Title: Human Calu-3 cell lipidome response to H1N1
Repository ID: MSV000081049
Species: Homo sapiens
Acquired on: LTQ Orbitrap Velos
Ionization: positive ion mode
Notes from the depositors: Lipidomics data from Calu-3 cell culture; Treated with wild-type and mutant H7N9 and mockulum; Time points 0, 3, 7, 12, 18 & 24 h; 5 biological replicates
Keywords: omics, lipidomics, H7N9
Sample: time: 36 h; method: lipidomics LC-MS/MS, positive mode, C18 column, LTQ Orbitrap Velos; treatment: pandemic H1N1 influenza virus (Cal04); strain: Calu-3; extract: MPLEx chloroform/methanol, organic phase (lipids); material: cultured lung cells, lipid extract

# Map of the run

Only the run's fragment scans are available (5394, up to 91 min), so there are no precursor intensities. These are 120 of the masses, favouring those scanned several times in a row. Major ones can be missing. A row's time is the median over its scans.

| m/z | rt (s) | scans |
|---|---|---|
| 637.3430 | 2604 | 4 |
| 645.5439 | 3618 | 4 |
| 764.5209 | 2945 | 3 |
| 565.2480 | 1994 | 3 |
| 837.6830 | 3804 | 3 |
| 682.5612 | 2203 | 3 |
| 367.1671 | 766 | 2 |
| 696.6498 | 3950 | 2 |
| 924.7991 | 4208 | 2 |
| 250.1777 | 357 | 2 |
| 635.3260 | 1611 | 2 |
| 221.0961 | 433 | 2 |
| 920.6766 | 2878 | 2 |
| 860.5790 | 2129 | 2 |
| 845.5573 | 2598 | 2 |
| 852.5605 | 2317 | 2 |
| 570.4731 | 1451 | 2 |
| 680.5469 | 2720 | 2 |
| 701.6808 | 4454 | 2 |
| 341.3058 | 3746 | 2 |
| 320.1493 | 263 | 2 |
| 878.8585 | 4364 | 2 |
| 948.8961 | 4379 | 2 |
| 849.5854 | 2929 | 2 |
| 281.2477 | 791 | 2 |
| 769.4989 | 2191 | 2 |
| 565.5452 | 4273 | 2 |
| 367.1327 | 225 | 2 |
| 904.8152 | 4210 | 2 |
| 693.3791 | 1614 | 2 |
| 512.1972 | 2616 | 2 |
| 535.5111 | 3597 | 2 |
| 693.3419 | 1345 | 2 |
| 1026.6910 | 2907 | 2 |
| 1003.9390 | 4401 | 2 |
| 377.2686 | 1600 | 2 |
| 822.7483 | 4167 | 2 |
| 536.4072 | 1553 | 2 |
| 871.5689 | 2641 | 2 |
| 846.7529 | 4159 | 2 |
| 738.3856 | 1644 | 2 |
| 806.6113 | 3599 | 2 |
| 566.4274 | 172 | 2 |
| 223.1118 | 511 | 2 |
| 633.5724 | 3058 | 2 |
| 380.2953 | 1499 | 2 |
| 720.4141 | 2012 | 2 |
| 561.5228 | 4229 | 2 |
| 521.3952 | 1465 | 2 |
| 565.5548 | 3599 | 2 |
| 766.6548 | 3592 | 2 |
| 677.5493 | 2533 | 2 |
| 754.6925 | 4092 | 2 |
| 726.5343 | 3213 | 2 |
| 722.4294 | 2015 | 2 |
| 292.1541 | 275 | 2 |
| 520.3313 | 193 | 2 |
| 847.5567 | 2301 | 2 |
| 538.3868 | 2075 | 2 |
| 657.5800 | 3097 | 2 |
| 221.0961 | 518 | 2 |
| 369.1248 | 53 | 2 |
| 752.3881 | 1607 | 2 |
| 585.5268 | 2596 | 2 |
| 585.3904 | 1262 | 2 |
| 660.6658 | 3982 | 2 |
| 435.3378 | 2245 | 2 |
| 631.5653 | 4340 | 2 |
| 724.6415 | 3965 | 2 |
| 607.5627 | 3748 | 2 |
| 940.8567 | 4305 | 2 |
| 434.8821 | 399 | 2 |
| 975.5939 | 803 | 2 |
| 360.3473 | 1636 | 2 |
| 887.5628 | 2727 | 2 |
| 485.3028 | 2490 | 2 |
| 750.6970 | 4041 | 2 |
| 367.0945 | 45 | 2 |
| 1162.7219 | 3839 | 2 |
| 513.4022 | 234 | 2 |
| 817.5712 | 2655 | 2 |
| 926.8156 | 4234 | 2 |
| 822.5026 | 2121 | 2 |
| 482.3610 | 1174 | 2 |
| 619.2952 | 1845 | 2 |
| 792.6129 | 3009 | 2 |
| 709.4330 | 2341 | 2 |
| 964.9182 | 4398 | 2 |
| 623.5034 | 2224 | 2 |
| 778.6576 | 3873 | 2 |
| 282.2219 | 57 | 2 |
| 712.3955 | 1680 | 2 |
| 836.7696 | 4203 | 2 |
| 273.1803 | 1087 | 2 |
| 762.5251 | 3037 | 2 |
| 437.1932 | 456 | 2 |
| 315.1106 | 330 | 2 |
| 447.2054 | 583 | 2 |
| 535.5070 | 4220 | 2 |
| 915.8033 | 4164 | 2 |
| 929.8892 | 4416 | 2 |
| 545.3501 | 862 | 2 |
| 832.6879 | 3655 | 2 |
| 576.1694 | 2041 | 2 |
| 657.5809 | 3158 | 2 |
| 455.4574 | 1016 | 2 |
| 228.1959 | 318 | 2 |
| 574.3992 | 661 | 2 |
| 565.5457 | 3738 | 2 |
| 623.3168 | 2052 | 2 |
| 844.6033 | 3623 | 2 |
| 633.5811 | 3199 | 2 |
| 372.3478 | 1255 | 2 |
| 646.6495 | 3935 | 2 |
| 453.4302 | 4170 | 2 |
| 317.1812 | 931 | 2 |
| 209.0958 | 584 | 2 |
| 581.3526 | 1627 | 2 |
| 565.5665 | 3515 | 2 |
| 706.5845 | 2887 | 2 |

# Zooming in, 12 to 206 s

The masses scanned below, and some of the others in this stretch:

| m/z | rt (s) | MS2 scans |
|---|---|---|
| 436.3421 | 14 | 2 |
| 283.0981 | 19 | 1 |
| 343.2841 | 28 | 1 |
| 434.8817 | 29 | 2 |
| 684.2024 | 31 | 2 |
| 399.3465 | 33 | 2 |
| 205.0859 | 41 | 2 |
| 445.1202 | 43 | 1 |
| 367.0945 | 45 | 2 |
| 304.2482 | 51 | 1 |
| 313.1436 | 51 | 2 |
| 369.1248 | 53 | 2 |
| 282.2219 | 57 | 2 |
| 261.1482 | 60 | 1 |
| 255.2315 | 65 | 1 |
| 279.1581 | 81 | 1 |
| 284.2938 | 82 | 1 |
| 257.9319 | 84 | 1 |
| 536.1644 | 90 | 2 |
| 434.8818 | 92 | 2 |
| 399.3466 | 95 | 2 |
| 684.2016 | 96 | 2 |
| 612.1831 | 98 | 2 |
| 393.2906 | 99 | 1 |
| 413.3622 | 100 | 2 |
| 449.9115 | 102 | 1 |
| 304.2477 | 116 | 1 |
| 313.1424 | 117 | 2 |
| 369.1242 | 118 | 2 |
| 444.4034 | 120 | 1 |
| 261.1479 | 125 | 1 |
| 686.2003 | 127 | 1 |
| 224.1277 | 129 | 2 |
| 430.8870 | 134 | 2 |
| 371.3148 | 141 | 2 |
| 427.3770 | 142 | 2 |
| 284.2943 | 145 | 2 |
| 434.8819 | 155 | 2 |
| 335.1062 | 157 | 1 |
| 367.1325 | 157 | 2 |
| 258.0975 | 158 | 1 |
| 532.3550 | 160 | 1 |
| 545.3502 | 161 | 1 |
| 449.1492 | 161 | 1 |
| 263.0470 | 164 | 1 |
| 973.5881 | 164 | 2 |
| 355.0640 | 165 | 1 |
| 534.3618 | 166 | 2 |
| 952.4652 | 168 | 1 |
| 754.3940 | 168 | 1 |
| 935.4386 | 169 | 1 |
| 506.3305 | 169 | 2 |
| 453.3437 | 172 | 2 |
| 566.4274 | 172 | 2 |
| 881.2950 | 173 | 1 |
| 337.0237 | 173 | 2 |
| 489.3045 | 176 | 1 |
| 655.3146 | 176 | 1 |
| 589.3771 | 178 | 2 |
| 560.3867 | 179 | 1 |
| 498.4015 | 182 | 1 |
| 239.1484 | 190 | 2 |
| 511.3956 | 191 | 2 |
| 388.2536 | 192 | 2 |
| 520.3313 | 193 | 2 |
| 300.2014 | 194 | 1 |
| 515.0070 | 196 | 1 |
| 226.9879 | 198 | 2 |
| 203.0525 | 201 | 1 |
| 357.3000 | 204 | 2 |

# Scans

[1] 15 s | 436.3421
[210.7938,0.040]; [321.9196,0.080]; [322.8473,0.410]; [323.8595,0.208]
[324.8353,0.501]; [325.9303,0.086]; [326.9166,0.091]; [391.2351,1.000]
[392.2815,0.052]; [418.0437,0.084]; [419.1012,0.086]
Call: Ion formula probably C26H46NO4+. Much of the strong signal is not assigned to this ion.

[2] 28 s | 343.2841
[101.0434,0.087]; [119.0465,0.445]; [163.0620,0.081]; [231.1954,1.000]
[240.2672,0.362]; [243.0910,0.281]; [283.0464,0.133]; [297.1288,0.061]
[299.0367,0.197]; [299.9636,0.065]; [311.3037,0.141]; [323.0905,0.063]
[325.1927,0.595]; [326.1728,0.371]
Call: Ion formula probably C20H39O4+. Much of the strong signal is not assigned to this ion.

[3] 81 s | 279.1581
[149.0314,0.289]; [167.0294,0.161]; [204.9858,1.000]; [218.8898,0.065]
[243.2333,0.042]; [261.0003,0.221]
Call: Ion formula probably C16H23O4+. This scan alone may not settle the call. Much of the strong signal is not assigned to this ion.

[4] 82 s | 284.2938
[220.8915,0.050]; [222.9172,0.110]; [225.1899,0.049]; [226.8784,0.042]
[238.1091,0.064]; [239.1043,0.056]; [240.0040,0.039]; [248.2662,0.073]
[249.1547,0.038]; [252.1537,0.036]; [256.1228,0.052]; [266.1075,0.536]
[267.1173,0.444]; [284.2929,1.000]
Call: Ion formula probably C18H38NO+. This scan alone may not settle the call. Much of the strong signal is not assigned to this ion.

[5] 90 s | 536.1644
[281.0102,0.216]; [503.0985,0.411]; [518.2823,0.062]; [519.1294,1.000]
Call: Likely siloxane background ion. This scan alone may not settle the call. Confidence 0.93.

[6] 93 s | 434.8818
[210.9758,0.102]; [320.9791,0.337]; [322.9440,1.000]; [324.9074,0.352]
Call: Likely inorganic or metal-containing ion. Confidence 0.80.

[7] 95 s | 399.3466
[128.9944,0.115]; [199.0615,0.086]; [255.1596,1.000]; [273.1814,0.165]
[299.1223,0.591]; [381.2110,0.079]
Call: Ion formula C24H47O4+; adduct and structure open. This scan alone may not settle the call. Much of the strong signal is not assigned to this ion.

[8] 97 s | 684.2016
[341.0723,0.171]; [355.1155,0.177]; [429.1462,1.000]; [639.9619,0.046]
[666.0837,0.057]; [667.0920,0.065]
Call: Likely siloxane background ion. This scan alone may not settle the call. Confidence 0.93.

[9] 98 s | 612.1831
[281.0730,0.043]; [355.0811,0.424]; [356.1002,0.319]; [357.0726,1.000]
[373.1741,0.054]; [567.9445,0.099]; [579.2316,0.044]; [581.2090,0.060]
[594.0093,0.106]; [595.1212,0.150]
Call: Likely siloxane background ion. This scan alone may not settle the call. Confidence 0.83.

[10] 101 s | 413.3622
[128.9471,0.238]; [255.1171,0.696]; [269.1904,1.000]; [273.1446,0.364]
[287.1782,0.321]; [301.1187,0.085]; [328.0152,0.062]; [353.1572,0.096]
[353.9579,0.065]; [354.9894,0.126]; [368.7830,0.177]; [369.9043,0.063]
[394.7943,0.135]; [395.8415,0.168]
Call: Ion formula probably C25H49O4+. This scan alone may not settle the call. Much of the strong signal is not assigned to this ion.

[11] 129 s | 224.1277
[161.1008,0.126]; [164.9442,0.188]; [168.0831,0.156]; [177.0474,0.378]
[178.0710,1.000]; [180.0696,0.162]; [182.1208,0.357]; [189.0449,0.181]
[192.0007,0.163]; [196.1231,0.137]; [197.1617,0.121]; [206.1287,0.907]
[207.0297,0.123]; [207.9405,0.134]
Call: Ion formula probably C12H18NO3+. This scan alone may not settle the call. Much of the strong signal is not assigned to this ion.

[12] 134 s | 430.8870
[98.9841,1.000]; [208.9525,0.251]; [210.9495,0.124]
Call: Likely inorganic or metal-containing ion. Confidence 0.80.

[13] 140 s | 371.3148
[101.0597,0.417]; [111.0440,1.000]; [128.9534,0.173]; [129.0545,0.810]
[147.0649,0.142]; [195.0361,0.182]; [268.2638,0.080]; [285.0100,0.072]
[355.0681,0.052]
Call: Tentatively Di(2-ethylhexyl) adipate, CCCCC(CC)COC(=O)CCCCC(=O)OCC(CC)CCCC or a related isomer (C22H42O4, [M+H]+). Confidence 0.66. Class: Fatty Acyls.
Peaks:
- 101.0597: C5H9O2+
- 111.0440: C6H7O2+
- 129.0545: C6H9O3+
- 147.0649: C6H11O4+
Structure candidates for C22H42O4 [M+H]+, most likely first:
- Di(2-ethylhexyl) adipate, CCCCC(CC)COC(=O)CCCCC(=O)OCC(CC)CCCC 36%
- Dioctyl adipate, CCCCCCCCOC(=O)CCCCC(=O)OCCCCCCCC 5%
- something else 59%

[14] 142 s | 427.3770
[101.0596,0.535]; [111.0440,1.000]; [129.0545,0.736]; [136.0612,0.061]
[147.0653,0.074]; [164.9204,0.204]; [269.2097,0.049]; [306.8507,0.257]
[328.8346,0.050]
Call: Likely formula C26H50O4 ([M+H]+, ion C26H51O4+). Confidence 0.97. Class: Fatty Acyls.
Peaks:
- 101.0596: C5H9O2+
- 111.0440: C6H7O2+
- 129.0545: C6H9O3+
- 147.0653: C6H11O4+
- 269.2097: C16H29O3+
Structure candidates for C26H50O4 [M+H]+, most likely first:
- bis(8-methylnonyl) hexanedioate, CC(C)CCCCCCCOC(=O)CCCCC(=O)OCCCCCCCC(C)C 21%
- didecyl hexanedioate, CCCCCCCCCCOC(=O)CCCCC(=O)OCCCCCCCCCC 8%
- bis(5-methyl-2-propan-2-ylhexyl) hexanedioate, CC(C)CCC(COC(=O)CCCCC(=O)OCC(CCC(C)C)C(C)C)C(C)C 3%
- something else 68%

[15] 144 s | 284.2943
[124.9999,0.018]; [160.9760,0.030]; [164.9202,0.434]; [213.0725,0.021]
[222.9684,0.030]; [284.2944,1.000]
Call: Ion formula probably C18H38NO+.

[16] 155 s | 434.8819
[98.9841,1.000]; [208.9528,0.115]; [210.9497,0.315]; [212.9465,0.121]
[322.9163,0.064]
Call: Likely inorganic or metal-containing ion. Confidence 0.80.

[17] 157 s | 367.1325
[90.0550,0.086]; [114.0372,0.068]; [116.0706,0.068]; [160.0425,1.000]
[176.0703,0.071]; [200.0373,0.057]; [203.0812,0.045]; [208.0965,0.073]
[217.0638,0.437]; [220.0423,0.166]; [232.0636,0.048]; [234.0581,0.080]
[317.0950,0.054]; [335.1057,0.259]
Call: [M+H]+ of C17H22N2O5S, probably COC(=O)C(NC(=O)Cc1ccccc1)C1NC(C(=O)O)C(C)(C)S1. Confidence 0.72. Class: Carboxylic acids and derivatives.
Peaks:
- 90.0550: C3H8NO2+
- 114.0372: C5H8NS+
- 116.0706: C5H10NO2+
- 160.0425: C6H10NO2S+ from *C1NC(C(=O)O)C(C)(C)S1
- 176.0703: C10H10NO2+
- 200.0373: C8H10NO3S+
- 203.0812: C11H11N2O2+
- 208.0965: C11H14NO3+ from *C(NC(=O)Cc1ccccc1)C(=O)OC
- 220.0423: C11H10NO2S+
- 232.0636: C9H14NO4S+ from *C(C(=O)OC)C1NC(C(=O)O)C(C)(C)S1
- 234.0581: C12H12NO2S+
- 317.0950: C16H17N2O3S+
- 335.1057: C16H19N2O4S+
Structure candidates for C17H22N2O5S [M+H]+, most likely first:
- COC(=O)C(NC(=O)Cc1ccccc1)C1NC(C(=O)O)C(C)(C)S1 72%
- something else 28%

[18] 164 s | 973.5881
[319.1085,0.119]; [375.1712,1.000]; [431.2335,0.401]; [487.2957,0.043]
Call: Ion formula probably C58H87O8P2+. Confidence 0.83.

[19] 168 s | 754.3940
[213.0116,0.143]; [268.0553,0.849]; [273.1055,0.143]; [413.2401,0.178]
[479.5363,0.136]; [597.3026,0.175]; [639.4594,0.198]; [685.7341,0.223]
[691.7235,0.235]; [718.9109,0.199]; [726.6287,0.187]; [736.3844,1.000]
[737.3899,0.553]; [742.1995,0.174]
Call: Formula candidates: C43H57NNaO9+ 0.15. Precursor loses H2O to 736.3844.

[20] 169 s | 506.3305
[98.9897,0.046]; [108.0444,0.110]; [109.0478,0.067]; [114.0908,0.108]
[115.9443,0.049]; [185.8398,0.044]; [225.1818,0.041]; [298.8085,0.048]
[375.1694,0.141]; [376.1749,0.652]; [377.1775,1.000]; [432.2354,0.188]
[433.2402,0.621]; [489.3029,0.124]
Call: Precursor loses NH3 to 489.3029. Fragments with one fitting formula: 108.0444 C6H6NO+.

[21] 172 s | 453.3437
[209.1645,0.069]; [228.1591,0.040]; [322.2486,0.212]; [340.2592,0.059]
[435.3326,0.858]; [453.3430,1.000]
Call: Tentatively O=C1CCCCCNC(=O)CCCCCNC(=O)CCCCCNC(=O)CCCCCN1 or a related isomer (C24H44N4O4, [M+H]+). Confidence 0.51. Class: Lactams.
Peaks:
- 209.1645: C12H21N2O+
- 228.1591: C12H22NO3+
- 322.2486: C18H32N3O2+
- 340.2592: C18H34N3O3+
- 435.3326: C24H43N4O3+
- 453.3430: C24H45N4O4+ precursor
Structure candidates for C24H44N4O4 [M+H]+, most likely first:
- O=C1CCCCCNC(=O)CCCCCNC(=O)CCCCCNC(=O)CCCCCN1 38%
- something else 62%

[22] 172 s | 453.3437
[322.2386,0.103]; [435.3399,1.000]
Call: Ion formula C24H45N4O4+; adduct and structure open. This scan alone may not settle the call.

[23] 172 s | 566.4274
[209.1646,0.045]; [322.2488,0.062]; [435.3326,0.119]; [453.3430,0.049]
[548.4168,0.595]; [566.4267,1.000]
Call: Tentatively O=C1CCCCCNC(=O)CCCCCNC(=O)CCCCCNC(=O)CCCCCNC(=O)CCCCCN1 or a related isomer (C30H55N5O5, [M+H]+). Confidence 0.52. Class: Lactams.
Peaks:
- 209.1646: C12H21N2O+
- 322.2488: C18H32N3O2+
- 435.3326: C24H43N4O3+
- 453.3430: C24H45N4O4+
- 548.4168: C30H54N5O4+
- 566.4267: C30H56N5O5+ precursor
Structure candidates for C30H55N5O5 [M+H]+, most likely first:
- O=C1CCCCCNC(=O)CCCCCNC(=O)CCCCCNC(=O)CCCCCNC(=O)CCCCCN1 38%
- something else 62%

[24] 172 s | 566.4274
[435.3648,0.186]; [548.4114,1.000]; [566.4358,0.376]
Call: Ion formula probably C30H56N5O5+. This scan alone may not settle the call.

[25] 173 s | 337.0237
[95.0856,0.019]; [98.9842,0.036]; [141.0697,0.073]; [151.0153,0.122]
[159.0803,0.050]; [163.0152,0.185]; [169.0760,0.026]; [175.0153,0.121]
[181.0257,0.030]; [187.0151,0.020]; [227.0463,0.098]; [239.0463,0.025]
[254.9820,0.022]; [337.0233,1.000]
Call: Likely calcium adduct ion: CaC13H13O8+. Confidence 0.56.

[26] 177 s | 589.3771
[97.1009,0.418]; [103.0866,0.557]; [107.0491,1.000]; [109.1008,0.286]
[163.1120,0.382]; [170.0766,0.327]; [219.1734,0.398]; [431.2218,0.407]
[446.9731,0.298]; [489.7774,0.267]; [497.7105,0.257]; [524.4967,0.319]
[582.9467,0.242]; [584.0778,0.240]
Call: Fragments with one fitting formula: 163.1120 C11H15O+, 109.1008 C8H13+, 107.0491 C7H7O+, 103.0866 C4H11N2O+, 97.1009 C7H13+.

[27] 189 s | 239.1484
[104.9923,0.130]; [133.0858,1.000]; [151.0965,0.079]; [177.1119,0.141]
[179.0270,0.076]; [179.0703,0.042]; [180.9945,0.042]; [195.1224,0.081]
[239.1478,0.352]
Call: [M+H]+ of C10H22O6, probably pentaethylene glycol, OCCOCCOCCOCCOCCO. Confidence 0.82. Class: Organooxygen compounds.
Peaks:
- 133.0858: C6H13O3+ from *CCOCCOCCO
- 151.0965: C6H15O4+ from *OCCOCCOCCO
- 177.1119: C8H17O4+ from *CCOCCOCCOCCO
- 195.1224: C8H19O5+
- 239.1478: C10H23O6+ precursor
Structure candidates for C10H22O6 [M+H]+, most likely first:
- pentaethylene glycol, OCCOCCOCCOCCOCCO 82%
- something else 18%

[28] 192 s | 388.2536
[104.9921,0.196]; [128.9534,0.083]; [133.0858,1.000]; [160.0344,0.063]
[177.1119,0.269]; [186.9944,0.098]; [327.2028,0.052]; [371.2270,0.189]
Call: [M+NH4]+ of C16H34O9, probably Octaethylene glycol, OCCOCCOCCOCCOCCOCCOCCOCCO. Confidence 0.78. Class: Organooxygen compounds.
Peaks:
- 133.0858: C6H13O3+ from *CCOCCOCCO
- 177.1119: C8H17O4+ from *CCOCCOCCOCCO
- 327.2028: C14H31O8+ from *OCCOCCOCCOCCOCCOCCOCCO
- 371.2270: C16H35O9+
Structure candidates for C16H34O9 [M+NH4]+, most likely first:
- Octaethylene glycol, OCCOCCOCCOCCOCCOCCOCCOCCO 78%
- something else 22%

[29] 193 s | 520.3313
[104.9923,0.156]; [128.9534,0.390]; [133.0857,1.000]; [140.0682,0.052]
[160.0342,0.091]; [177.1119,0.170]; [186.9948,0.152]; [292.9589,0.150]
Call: [M+NH4]+ of C22H46O12, probably undecaethylene glycol, OCCOCCOCCOCCOCCOCCOCCOCCOCCOCCOCCO. Confidence 0.71.
Peaks:
- 133.0857: C6H13O3+ from *CCOCCOCCO
- 177.1119: C8H17O4+ from *CCOCCOCCOCCO
Structure candidates for C22H46O12 [M+NH4]+, most likely first:
- undecaethylene glycol, OCCOCCOCCOCCOCCOCCOCCOCCOCCOCCOCCO 71%
- something else 29%

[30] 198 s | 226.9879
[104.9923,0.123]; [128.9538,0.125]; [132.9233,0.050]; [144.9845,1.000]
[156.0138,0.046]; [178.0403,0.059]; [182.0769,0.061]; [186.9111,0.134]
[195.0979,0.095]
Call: Likely salt cluster ion: C4H7O5Na4+. Confidence 0.97.

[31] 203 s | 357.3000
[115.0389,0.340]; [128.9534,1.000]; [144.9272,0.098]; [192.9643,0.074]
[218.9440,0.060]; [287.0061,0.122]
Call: Likely formula C21H40O4 ([M+H]+, ion C21H41O4+). Much of the strong signal is not assigned to this ion.

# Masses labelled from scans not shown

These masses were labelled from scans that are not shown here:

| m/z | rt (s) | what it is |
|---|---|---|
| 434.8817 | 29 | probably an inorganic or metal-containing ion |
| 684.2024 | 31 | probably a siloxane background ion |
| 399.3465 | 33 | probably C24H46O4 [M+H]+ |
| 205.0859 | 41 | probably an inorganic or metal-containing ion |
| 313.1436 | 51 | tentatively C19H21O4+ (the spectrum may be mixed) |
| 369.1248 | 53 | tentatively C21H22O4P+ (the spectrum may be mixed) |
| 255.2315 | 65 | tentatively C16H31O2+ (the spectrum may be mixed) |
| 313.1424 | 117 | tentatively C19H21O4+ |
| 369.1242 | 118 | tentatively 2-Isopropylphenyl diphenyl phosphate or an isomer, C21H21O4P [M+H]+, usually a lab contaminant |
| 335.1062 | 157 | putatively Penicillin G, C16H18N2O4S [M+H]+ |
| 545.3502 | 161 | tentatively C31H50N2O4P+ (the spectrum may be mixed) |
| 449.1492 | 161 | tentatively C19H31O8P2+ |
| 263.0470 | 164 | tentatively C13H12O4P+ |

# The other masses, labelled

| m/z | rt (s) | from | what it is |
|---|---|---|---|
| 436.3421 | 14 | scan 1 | tentatively C26H46NO4+ (the spectrum may be mixed) |
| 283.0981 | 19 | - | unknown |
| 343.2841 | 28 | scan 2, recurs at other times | tentatively C20H39O4+ (the spectrum may be mixed) (perhaps background, or a peak's tail) |
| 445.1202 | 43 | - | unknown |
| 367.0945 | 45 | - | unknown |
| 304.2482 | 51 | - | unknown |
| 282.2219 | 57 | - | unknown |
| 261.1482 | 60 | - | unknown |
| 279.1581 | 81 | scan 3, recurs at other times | tentatively C16H23O4+ (the spectrum may be mixed) (perhaps background, or a peak's tail) |
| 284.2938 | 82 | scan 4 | tentatively C18H38NO+ (the spectrum may be mixed) |
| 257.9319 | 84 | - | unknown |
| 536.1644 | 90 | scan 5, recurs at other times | probably a siloxane background ion (perhaps background, or a peak's tail) |
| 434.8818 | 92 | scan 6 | probably an inorganic or metal-containing ion |
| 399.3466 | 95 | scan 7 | probably C24H47O4+ (the spectrum may be mixed) |
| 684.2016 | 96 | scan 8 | probably a siloxane background ion |
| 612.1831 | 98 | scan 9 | probably a siloxane background ion |
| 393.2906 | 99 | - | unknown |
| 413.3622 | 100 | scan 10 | tentatively C25H49O4+ (the spectrum may be mixed) |
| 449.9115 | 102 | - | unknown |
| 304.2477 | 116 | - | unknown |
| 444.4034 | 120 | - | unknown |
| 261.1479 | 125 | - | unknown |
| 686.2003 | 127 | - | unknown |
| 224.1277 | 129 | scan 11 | tentatively C12H18NO3+ (the spectrum may be mixed) |
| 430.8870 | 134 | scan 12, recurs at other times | probably an inorganic or metal-containing ion (perhaps background, or a peak's tail) |
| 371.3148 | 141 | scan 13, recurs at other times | tentatively Di(2-ethylhexyl) adipate or an isomer, C22H42O4 [M+H]+, usually a lab contaminant (perhaps background, or a peak's tail) |
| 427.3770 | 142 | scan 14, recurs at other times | probably C26H50O4 [M+H]+ (perhaps background, or a peak's tail) |
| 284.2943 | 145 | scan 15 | tentatively C18H38NO+ |
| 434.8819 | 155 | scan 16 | probably an inorganic or metal-containing ion |
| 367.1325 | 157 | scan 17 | likely COC(=O)C(NC(=O)Cc1ccccc1)C1NC(C(=O)O)C(C)(C)S1, C17H22N2O5S [M+H]+ |
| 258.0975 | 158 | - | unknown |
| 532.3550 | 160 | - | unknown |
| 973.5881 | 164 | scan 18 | tentatively C58H87O8P2+ |
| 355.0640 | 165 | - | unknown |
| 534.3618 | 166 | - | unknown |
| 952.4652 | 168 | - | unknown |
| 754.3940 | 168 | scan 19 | unknown |
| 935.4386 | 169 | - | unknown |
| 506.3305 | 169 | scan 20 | unknown |
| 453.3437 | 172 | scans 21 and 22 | tentatively O=C1CCCCCNC(=O)CCCCCNC(=O)CCCCCNC(=O)CCCCCN1 or an isomer, C24H44N4O4 [M+H]+, usually a lab contaminant |
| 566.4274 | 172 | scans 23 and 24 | tentatively O=C1CCCCCNC(=O)CCCCCNC(=O)CCCCCNC(=O)CCCCCNC(=O)CCCCCN1 or an isomer, C30H55N5O5 [M+H]+, usually a lab contaminant |
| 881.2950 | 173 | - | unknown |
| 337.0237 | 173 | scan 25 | probably a calcium adduct ion |
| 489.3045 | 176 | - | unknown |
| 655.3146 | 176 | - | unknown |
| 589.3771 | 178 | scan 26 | unknown |
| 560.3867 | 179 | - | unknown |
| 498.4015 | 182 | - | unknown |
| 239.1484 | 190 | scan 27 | likely pentaethylene glycol, C10H22O6 [M+H]+, usually a lab contaminant |
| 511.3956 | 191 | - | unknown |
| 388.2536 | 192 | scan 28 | likely Octaethylene glycol, C16H34O9 [M+NH4]+, usually a lab contaminant |
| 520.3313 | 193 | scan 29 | likely undecaethylene glycol, C22H46O12 [M+NH4]+, usually a lab contaminant |
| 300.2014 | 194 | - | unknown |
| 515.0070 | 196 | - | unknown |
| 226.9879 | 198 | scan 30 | probably a salt cluster ion |
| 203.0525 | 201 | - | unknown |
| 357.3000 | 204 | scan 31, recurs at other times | probably C21H40O4 [M+H]+ (the spectrum may be mixed) (perhaps background, or a peak's tail) |